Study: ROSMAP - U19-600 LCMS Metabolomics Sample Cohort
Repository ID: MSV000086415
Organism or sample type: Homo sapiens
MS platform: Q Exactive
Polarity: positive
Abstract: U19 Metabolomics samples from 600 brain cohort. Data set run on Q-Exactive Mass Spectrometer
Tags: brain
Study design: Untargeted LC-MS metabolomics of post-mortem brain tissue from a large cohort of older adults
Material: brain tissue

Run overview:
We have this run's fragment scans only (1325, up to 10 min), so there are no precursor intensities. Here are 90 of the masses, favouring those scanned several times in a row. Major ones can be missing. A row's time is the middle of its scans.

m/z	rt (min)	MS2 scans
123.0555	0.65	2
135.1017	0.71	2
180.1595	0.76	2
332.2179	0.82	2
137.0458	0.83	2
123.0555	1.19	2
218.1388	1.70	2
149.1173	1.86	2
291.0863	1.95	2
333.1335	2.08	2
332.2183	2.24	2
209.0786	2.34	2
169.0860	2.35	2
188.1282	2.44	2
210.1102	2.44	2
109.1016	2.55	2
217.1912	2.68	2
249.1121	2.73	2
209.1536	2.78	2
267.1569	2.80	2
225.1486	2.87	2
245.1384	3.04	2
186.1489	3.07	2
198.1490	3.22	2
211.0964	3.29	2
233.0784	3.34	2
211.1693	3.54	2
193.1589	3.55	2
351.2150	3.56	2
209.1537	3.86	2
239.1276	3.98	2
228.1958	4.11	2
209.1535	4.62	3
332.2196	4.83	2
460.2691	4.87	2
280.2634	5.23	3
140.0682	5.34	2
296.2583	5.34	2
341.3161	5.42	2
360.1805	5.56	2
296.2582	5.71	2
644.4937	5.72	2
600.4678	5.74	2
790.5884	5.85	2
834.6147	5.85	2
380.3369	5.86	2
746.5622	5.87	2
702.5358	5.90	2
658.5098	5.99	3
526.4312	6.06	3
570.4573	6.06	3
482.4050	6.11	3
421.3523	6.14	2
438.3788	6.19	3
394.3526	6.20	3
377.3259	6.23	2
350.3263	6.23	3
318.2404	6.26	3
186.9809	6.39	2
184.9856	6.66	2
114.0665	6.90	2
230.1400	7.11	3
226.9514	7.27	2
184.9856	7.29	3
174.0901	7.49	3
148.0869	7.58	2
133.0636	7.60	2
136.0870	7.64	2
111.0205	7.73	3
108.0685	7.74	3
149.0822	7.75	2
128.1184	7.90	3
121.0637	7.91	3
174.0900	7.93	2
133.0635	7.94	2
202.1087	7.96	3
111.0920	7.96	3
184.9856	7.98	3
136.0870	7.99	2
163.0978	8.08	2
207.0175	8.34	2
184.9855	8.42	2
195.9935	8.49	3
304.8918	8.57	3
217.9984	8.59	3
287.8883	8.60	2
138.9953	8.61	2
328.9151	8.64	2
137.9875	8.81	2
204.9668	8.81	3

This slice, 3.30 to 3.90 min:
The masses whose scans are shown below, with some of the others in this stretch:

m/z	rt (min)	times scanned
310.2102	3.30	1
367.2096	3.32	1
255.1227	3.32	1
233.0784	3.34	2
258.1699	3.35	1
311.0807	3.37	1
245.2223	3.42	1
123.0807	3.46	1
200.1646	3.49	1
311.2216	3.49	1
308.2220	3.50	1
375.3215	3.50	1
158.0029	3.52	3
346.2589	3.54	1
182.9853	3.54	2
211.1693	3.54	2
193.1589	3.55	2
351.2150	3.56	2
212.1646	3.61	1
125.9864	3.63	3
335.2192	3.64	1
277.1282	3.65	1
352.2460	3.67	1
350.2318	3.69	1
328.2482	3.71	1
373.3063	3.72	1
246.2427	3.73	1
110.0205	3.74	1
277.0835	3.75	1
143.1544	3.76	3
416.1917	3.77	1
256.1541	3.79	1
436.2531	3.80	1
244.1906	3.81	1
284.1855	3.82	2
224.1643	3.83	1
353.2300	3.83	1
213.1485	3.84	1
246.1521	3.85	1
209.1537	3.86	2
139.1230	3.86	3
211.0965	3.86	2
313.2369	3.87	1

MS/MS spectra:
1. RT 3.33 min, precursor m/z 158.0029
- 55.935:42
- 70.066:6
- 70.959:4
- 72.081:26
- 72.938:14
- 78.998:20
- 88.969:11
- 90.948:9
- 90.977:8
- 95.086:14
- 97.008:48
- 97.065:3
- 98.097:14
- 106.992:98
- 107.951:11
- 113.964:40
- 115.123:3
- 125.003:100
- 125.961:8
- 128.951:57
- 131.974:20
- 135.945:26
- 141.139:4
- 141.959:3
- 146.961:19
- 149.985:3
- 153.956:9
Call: No formula scored well. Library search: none.

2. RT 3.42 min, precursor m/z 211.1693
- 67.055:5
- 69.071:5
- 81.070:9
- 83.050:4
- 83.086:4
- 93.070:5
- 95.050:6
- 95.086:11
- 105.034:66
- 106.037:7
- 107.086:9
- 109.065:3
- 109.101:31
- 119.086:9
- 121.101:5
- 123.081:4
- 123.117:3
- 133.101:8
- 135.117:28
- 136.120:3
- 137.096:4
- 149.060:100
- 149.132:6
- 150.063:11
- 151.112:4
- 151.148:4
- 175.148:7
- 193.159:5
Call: Likely formula C13H22O2 ([M+H]+, ion C13H23O2+).

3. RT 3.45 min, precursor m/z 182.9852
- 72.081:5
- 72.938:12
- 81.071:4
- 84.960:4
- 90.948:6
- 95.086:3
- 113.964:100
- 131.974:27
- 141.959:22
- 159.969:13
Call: Reads as inorganic or metal-containing ion. Confidence 0.80.

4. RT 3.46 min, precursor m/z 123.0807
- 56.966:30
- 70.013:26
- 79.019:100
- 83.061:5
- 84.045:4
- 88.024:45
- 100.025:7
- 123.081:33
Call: Likely formula C8H10O ([M+H]+, ion C8H11O+).

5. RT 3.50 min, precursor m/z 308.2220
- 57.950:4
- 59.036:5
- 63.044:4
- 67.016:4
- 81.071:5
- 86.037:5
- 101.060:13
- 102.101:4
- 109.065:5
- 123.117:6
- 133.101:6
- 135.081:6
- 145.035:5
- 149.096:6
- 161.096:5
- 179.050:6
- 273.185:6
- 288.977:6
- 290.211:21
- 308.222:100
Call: Losses from the precursor: H2O to 290.211, H2O + NH3 to 273.185. The ion is C18H30NO3+. Confidence 0.98.

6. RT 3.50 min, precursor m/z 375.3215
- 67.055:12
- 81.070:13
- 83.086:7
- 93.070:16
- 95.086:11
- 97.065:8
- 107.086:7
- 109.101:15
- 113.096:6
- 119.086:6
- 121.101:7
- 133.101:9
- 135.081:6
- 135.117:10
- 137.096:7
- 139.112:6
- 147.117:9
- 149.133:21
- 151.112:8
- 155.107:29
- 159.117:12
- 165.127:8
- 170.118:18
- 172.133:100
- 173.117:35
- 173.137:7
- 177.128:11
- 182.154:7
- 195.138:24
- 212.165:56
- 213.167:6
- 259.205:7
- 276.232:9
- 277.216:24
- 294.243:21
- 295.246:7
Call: Fragments with one fitting formula: 173.117 C9H17O3+, 172.133 C9H18NO2+, 170.118 C9H16NO2+, 155.107 C9H15O2+, 149.133 C11H17+. Ranked ion formulas (unconfirmed): C20H43N2O4+ 0.55. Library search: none.

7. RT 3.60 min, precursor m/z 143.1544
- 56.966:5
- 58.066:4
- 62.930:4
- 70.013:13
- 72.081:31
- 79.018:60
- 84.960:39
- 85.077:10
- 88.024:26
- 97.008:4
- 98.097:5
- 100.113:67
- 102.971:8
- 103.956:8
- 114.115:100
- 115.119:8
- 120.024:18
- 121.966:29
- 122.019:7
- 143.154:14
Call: Likely formula C8H18N2 ([M+H]+, ion C8H19N2+). Confidence 0.81.

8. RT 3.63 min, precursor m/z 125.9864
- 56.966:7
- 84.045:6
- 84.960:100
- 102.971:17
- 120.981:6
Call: Reads as calcium adduct ion (CaC3H4NO2+). Confidence 0.65.

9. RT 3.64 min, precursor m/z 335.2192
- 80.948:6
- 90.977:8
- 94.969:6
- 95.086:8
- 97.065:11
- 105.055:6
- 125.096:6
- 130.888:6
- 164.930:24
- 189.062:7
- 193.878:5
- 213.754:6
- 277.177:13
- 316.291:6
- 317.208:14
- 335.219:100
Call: Losses from the precursor: H2O to 317.208. The ion is C18H32NaO4+. A better scan would help confirm this.

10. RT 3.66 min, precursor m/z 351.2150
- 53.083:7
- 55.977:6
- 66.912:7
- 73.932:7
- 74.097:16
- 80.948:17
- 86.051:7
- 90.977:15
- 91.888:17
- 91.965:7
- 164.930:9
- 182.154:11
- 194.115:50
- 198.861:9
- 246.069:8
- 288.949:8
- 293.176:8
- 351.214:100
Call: Best ion formula, uncertain: C18H32NaO5+. Another ion of the same compound would help confirm this.

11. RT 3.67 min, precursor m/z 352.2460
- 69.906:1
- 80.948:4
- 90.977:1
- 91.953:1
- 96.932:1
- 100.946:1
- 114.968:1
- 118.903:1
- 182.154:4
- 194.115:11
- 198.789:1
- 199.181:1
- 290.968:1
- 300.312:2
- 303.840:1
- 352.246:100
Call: Best ion formula, uncertain: C18H35NNaO4+. Another ion of the same compound would help confirm this.

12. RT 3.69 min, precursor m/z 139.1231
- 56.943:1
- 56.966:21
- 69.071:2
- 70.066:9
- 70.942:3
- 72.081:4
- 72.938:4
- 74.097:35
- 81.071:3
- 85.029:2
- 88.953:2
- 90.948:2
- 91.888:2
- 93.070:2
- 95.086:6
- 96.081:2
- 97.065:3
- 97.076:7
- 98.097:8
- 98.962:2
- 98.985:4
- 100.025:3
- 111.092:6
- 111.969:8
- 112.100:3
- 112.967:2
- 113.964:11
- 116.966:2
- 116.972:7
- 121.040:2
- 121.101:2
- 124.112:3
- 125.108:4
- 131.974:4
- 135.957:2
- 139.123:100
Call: Losses from the precursor: C2H4 to 111.092, C3H6 to 97.076. The ion is C8H15N2+. A better scan would help confirm this. Confidence 0.97.
Candidates for C8H14N2 [M+H]+, with the chance of each:
- 3-(diethylamino)but-2-enenitrile, CCN(CC)C(C)=CC#N, p=0.28
- none of these, p=0.72

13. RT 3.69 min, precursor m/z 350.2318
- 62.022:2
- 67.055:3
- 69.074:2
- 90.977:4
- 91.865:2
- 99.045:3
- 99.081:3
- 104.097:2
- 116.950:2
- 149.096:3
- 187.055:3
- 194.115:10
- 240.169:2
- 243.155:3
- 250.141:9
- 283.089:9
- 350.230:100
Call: Fragments with one fitting formula: 149.096 C10H13O+, 99.081 C6H11O+, 99.045 C5H7O2+. No formula scored well. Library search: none.

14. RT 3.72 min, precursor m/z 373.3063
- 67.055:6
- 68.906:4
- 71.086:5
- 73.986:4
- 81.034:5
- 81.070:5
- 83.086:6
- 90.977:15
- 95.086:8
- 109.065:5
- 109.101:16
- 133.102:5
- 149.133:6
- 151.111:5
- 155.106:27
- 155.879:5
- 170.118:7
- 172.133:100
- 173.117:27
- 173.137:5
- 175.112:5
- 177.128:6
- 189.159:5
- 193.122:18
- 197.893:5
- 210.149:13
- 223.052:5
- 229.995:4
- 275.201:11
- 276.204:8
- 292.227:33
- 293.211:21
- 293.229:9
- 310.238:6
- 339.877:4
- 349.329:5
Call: Best ion formula, uncertain: C20H41N2O4+. Another ion of the same compound would help confirm this. Confidence 0.63.

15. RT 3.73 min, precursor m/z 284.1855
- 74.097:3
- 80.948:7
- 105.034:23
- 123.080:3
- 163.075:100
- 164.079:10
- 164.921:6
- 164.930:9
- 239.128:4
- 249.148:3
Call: Likely formula C15H22O4 ([M+NH4]+, ion C15H26NO4+). Much of the strong signal is not assigned to this ion.

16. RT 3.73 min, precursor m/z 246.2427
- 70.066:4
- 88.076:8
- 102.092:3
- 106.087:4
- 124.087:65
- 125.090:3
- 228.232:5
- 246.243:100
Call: The ion is C14H32NO2+.

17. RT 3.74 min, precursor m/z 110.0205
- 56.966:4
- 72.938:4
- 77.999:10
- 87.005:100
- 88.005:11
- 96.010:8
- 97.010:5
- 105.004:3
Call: Reads as inorganic or metal-containing ion. A better scan would help confirm this. Confidence 0.89.

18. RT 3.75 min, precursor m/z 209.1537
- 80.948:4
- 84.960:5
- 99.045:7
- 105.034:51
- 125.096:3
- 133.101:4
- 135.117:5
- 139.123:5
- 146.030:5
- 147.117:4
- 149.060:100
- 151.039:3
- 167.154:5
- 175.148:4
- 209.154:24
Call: Best ion formula, uncertain: C13H21O2+. Much of the strong signal is not assigned to this ion.

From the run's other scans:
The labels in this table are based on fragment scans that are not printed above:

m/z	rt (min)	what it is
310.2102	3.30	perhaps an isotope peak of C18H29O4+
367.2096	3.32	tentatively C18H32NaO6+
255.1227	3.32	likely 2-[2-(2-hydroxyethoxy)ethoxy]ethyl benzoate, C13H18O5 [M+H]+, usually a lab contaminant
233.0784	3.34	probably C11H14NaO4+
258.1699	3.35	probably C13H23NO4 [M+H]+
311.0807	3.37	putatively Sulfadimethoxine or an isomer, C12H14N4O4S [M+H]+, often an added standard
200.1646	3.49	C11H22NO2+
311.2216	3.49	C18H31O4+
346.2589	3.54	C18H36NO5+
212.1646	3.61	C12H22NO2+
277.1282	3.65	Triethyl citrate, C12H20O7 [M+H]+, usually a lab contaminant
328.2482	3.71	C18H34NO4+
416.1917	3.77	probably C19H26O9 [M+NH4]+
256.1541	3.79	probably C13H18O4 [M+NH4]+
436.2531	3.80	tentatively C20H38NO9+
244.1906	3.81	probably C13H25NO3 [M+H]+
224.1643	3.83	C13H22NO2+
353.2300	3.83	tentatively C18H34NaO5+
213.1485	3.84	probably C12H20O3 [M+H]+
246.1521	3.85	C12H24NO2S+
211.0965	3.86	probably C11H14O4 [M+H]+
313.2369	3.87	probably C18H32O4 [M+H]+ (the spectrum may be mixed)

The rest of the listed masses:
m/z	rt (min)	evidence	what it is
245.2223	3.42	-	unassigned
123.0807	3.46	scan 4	probably C8H10O [M+H]+
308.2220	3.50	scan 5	C18H30NO3+
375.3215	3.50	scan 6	unassigned
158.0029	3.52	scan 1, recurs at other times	unassigned (perhaps background, or a peak's tail)
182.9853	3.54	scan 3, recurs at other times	probably an inorganic or metal-containing ion (perhaps background, or a peak's tail)
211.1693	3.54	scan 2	probably C13H22O2 [M+H]+
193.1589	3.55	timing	probably [M+H-H2O]+ of the molecule that gives 211.1693 (C13H22O2)
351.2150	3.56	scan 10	tentatively C18H32NaO5+
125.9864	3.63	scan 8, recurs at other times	probably a calcium adduct ion (perhaps background, or a peak's tail)
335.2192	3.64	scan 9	probably C18H32NaO4+
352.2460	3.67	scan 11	tentatively C18H35NNaO4+
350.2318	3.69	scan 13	unassigned
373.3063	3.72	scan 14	tentatively C20H41N2O4+
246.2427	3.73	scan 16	probably C14H32NO2+
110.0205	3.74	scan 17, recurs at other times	probably an inorganic or metal-containing ion (perhaps background, or a peak's tail)
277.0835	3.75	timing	probably [M+K]+ of the molecule that gives 256.1541 (C13H18O4)
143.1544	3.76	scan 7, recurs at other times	probably C8H18N2 [M+H]+ (perhaps background, or a peak's tail)
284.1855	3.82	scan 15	probably C15H22O4 [M+NH4]+ (the spectrum may be mixed)
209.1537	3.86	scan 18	tentatively C13H21O2+ (the spectrum may be mixed)
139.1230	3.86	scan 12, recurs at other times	probably C8H15N2+ (perhaps background, or a peak's tail)

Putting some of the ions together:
- At 3.54 min, 2 masses probably come from one molecule, C13H22O2: 211.1693 [M+H]+ and 193.1589 [M+H-H2O]+.
- At 3.79 min, 2 masses probably come from one molecule, C13H18O4: 256.1541 [M+NH4]+ and 277.0835 [M+K]+.